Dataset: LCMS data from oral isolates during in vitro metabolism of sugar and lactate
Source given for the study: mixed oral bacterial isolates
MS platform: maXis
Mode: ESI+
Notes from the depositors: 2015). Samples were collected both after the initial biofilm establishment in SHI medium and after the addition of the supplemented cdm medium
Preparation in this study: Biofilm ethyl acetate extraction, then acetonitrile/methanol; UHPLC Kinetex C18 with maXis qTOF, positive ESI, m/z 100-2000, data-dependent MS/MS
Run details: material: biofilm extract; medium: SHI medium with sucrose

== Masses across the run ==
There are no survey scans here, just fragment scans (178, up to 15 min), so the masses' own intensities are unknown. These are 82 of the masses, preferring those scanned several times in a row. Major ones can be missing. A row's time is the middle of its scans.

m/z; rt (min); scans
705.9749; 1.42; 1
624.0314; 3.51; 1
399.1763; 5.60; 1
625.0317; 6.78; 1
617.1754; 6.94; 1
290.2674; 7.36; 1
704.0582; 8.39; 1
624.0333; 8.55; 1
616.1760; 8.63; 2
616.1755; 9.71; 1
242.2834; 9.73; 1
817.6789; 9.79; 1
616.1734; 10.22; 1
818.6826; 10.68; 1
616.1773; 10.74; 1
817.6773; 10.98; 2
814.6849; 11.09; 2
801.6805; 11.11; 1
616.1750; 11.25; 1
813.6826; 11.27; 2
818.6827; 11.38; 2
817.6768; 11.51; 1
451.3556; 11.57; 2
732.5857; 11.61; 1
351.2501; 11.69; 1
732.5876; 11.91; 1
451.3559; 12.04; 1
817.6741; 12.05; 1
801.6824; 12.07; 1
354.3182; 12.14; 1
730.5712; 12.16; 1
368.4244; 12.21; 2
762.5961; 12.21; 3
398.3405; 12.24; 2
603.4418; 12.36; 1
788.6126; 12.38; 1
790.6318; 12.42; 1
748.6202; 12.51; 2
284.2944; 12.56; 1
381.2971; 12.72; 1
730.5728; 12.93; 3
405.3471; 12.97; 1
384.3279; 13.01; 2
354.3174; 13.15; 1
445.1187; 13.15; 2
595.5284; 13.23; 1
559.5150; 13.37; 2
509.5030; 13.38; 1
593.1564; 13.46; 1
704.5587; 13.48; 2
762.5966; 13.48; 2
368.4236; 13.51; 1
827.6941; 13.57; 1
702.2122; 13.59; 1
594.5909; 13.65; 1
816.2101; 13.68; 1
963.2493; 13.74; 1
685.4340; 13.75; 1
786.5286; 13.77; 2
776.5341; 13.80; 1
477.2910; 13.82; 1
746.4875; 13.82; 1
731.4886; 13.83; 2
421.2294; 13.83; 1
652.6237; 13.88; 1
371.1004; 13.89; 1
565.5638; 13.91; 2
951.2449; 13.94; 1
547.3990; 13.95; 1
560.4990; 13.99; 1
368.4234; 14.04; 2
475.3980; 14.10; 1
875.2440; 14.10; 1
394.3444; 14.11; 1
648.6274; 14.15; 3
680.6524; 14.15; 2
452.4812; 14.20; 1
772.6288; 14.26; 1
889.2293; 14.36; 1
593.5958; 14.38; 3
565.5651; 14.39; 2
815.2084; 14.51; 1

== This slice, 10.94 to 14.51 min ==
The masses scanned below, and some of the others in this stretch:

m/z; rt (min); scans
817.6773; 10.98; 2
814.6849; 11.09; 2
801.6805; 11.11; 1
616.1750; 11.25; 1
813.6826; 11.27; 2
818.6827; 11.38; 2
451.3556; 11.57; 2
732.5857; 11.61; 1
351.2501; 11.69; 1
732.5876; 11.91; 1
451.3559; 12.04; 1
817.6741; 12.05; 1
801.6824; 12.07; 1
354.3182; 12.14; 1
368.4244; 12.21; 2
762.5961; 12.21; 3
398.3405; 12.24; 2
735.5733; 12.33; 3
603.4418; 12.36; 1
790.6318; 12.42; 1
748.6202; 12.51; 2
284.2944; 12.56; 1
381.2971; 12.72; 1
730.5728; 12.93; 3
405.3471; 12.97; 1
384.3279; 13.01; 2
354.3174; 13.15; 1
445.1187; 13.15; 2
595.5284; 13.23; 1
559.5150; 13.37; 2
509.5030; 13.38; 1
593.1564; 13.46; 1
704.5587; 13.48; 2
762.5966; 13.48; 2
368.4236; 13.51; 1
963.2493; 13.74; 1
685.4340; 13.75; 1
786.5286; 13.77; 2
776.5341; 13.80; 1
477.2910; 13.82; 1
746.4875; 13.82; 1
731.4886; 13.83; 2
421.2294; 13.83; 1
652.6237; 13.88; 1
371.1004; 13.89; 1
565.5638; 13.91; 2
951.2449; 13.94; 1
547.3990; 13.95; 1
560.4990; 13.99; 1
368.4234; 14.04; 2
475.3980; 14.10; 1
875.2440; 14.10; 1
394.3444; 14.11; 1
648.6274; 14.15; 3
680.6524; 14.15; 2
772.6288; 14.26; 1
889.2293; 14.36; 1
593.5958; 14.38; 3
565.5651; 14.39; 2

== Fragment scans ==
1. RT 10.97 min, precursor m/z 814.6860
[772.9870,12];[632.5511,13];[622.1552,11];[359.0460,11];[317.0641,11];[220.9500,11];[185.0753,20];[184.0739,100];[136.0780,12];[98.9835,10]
Ion C46H93N3O6P+, likely [M+NH4]+ of C46H89N2O6P; structure open.
Peaks:
98.9835: H4O4P+

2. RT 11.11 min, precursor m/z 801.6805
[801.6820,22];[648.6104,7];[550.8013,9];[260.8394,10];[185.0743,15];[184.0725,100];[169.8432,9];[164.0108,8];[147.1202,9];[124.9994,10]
Tentative composition C46H94N2O6P+.

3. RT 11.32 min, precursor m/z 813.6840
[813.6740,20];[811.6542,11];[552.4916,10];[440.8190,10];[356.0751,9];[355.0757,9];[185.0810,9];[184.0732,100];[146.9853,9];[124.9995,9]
Ion C47H94N2O6P+, likely [M+H]+ of C47H93N2O6P; structure open. Class: Sphingolipids.
Peaks:
146.9853: C4H4O4P+
813.6740: C47H94N2O6P+ precursor

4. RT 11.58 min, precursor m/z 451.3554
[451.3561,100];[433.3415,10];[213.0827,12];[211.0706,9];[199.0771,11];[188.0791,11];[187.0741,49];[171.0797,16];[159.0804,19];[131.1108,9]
Tentative composition C26H47N2O4+.
Peaks:
159.0804: C11H11O+
171.0797: C12H11O+
187.0741: C12H11O2+
199.0771: C13H11O2+
211.0706: C9H11N2O4+
433.3415: C26H45N2O3+
451.3561: C26H47N2O4+ precursor

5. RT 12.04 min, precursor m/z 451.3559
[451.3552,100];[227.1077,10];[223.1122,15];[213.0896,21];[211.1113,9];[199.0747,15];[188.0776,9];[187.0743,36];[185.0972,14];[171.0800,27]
Ranked ion formulas (unconfirmed): C29H48NaO2+, score 0.12.

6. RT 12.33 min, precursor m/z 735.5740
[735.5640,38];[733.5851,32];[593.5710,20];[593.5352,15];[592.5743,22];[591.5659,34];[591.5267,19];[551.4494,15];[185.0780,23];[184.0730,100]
Unknown.

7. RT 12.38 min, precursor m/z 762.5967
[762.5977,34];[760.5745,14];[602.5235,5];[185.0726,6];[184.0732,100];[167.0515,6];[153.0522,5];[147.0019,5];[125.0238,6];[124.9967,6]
Likely the lipid PC 34:0 (C42H84NO8P, [M+H]+).
Peaks:
125.0238: C6H5O3+
602.5235: C35H73NO4P+
762.5977: C42H85NO8P+ precursor

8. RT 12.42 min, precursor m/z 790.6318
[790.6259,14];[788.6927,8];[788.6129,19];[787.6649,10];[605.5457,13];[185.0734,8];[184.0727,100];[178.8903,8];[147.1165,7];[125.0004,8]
[M+H]+ of PC 36:0, C44H88NO8P (rule-based lipid annotation).
Peaks:
125.0004: C2H6O4P+
147.1165: C11H15+
605.5457: C39H73O4+
790.6259: C44H89NO8P+ precursor

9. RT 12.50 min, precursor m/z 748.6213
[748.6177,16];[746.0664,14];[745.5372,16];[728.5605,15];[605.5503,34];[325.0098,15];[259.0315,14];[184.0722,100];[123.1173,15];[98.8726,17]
Lipid: PC O-34:0 (C42H86NO7P, [M+H]+).
Peaks:
123.1173: C9H15+
605.5503: C39H73O4+
748.6177: C42H87NO7P+ precursor

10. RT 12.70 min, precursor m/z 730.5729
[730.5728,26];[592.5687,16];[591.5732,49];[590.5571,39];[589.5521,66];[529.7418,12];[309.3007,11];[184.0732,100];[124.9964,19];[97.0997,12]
Tentative composition C41H81NO7P+.
Peaks:
97.0997: C7H13+
589.5521: C39H73O3+
590.5571: C35H77NO3P+
591.5732: C39H75O3+
592.5687: C38H74NO3+
730.5728: C41H81NO7P+ precursor

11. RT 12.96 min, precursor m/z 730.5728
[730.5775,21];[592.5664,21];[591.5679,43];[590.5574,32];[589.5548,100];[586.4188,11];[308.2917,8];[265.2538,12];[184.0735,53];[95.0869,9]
Tentative composition C41H81NO7P+. Class: Glycerophospholipids.
Peaks:
95.0869: C7H11+
265.2538: C18H33O+
308.2917: C20H38NO+
586.4188: C32H61NO6P+
589.5548: C39H73O3+
592.5664: C38H74NO3+
730.5775: C41H81NO7P+ precursor

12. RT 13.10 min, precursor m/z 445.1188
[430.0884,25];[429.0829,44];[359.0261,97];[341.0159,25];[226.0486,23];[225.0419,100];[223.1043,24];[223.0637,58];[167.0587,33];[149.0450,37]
Likely siloxane background ion. This scan alone may not settle the call.

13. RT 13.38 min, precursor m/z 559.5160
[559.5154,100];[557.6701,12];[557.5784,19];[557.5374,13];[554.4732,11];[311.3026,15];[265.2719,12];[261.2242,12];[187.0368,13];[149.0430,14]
Tentative composition C34H68N2NaO2+. Another ion of the same compound would help confirm this.

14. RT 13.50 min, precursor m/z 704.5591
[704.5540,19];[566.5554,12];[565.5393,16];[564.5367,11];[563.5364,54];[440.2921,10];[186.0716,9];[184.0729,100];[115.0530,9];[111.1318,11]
Tentative composition C39H79NO7P+.
Peaks:
115.0530: C9H7+
563.5364: C37H71O3+
564.5367: C36H70NO3+
704.5540: C39H79NO7P+ precursor

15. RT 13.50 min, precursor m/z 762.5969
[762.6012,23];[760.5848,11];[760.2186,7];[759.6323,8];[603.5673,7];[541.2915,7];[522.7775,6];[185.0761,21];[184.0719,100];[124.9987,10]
Tentatively the lipid PC 34:0 (C42H84NO8P, [M+H]+).
Peaks:
124.9987: C2H6O4P+
762.6012: C42H85NO8P+ precursor

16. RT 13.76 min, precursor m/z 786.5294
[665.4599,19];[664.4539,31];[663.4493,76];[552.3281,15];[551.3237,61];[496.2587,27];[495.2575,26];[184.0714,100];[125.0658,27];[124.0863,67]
Tentative composition C42H77NO10P+.

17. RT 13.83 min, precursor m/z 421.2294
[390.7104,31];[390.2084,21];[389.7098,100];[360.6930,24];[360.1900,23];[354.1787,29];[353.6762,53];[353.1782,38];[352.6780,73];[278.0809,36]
Unknown.

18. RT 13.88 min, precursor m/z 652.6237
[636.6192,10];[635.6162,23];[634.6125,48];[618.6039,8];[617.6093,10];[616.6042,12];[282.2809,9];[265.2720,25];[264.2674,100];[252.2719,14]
Ion C41H82NO4+, likely [M+H]+ of C41H81NO4; structure open. Class: Sphingolipids.
Peaks:
264.2674: C18H34N+
282.2809: C18H36NO+
616.6042: C41H78NO2+
634.6125: C41H80NO3+

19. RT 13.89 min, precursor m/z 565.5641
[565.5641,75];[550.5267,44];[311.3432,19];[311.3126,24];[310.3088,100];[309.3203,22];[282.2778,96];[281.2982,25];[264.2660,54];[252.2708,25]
Unassigned.

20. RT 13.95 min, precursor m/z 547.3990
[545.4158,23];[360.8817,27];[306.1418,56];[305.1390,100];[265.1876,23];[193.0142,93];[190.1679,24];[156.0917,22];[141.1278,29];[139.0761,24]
Tentative composition C33H55O6+. Some main peaks are unassigned, so the spectrum may be mixed.

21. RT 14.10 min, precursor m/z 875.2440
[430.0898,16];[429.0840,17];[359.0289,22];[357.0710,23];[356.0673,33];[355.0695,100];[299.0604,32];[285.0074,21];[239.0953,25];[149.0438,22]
Likely siloxane background ion.

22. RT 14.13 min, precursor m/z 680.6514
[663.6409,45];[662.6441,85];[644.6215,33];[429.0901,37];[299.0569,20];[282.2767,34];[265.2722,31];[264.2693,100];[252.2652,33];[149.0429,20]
Tentatively the lipid Cer 43:1;O3 (C43H85NO4, [M+H]+).

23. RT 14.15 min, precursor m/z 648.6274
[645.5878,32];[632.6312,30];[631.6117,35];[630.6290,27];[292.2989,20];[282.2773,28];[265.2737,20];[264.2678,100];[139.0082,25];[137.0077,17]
Tentative composition C42H82NO3+. This scan alone may not settle the call. Some main peaks are unassigned, so the spectrum may be mixed.

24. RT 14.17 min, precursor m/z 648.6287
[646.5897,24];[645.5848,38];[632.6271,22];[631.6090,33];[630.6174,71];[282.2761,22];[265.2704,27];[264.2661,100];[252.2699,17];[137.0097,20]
Level 3: Cer 18:1;O2/24:1 | C42H81NO3 | [M+H]+.
Peaks:
252.2699: C17H34N+
264.2661: C18H34N+
282.2761: C18H36NO+
630.6174: C42H80NO2+

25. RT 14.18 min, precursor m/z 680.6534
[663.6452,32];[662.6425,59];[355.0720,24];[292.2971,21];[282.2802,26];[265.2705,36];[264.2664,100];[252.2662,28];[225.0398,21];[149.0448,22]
Likely the lipid Cer 43:1;O3 (C43H85NO4, [M+H]+).

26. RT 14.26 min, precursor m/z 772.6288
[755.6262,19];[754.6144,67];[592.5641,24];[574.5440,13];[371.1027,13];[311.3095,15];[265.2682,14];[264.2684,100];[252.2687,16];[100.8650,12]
Tentatively the lipid HexCer 38:1;O3 (C44H85NO9, [M+H]+).
Peaks:
252.2687: C17H34N+
264.2684: C18H34N+
574.5440: C34H72NO5+
592.5641: C38H74NO3+
754.6144: C44H84NO8+

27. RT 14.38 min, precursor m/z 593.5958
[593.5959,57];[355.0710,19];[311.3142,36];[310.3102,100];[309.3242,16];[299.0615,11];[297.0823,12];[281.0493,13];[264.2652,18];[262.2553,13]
Ranked ion formulas (unconfirmed): C38H77N2O2+, score 0.20.

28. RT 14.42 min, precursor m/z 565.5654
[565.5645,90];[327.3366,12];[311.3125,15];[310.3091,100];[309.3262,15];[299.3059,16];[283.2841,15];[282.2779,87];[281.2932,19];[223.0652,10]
Likely N-[2-(hexadecanoylamino)ethyl]octadecanamide, CCCCCCCCCCCCCCCCCC(=O)NCCNC(=O)CCCCCCCCCCCCCCC or a close isomer (C36H72N2O2, [M+H]+).
Peaks:
281.2932: C18H37N2+
282.2779: C18H36NO+
299.3059: C18H39N2O+
309.3262: C20H41N2+
310.3091: C20H40NO+
327.3366: C20H43N2O+
565.5645: C36H73N2O2+ precursor

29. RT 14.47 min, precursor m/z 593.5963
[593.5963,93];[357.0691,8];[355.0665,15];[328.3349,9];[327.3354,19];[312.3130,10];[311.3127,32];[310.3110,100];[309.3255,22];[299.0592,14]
Tentative composition C38H77N2O2+.
Peaks:
309.3255: C20H41N2+
310.3110: C20H40NO+
327.3354: C20H43N2O+
593.5963: C38H77N2O2+ precursor
Structure candidates for C38H76N2O2 [M+H]+, most likely first:
CCCCCCCCCCCCCCCCCC(=O)NCCNC(=O)CCCCCCCCCCCCCCCCC (0.45)
not listed (0.55)

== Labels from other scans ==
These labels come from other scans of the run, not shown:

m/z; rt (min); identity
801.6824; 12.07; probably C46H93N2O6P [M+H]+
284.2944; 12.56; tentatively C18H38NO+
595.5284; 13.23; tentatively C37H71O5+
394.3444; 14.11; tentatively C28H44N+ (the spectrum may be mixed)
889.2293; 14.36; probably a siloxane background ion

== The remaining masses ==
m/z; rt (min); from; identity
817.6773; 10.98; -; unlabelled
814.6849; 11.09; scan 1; probably C46H89N2O6P [M+NH4]+
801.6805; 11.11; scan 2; tentatively C46H94N2O6P+
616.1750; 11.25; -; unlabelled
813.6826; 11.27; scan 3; probably C47H93N2O6P [M+H]+
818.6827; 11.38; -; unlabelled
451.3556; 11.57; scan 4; tentatively C26H47N2O4+
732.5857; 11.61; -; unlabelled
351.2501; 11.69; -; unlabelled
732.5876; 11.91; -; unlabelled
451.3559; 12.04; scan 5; unlabelled
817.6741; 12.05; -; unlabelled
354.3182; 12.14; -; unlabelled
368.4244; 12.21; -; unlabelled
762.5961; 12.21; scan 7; likely PC 34:0, C42H84NO8P [M+H]+
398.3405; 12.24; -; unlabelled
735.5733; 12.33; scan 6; unlabelled
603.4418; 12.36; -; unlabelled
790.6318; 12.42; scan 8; PC 36:0, C44H88NO8P [M+H]+
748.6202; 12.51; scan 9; PC O-34:0, C42H86NO7P [M+H]+
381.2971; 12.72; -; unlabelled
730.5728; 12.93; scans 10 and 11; tentatively C41H81NO7P+
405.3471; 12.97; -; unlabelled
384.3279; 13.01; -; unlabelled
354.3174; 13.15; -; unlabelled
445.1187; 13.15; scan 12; probably a siloxane background ion
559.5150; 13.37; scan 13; tentatively C34H68N2NaO2+
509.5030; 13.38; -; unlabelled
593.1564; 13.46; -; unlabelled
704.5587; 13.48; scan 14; tentatively C39H79NO7P+
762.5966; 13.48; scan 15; tentatively PC 34:0, C42H84NO8P [M+H]+
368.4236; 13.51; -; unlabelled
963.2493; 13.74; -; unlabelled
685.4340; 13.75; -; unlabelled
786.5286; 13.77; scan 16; tentatively C42H77NO10P+
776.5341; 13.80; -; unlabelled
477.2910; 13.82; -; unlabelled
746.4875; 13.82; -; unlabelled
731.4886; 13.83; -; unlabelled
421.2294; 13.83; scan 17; unlabelled
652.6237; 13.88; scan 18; probably C41H81NO4 [M+H]+
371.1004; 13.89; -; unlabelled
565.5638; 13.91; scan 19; unlabelled
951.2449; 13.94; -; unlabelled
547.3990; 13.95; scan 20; tentatively C33H55O6+ (the spectrum may be mixed)
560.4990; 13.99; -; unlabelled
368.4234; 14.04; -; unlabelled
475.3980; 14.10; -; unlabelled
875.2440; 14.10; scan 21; probably a siloxane background ion
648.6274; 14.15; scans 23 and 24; Cer 18:1;O2/24:1, C42H81NO3 [M+H]+
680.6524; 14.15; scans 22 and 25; likely Cer 43:1;O3, C43H85NO4 [M+H]+
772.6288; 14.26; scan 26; tentatively HexCer 38:1;O3, C44H85NO9 [M+H]+
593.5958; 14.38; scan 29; tentatively C38H77N2O2+
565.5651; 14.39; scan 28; likely N-[2-(hexadecanoylamino)ethyl]octadecanamide or an isomer, C36H72N2O2 [M+H]+, usually a lab contaminant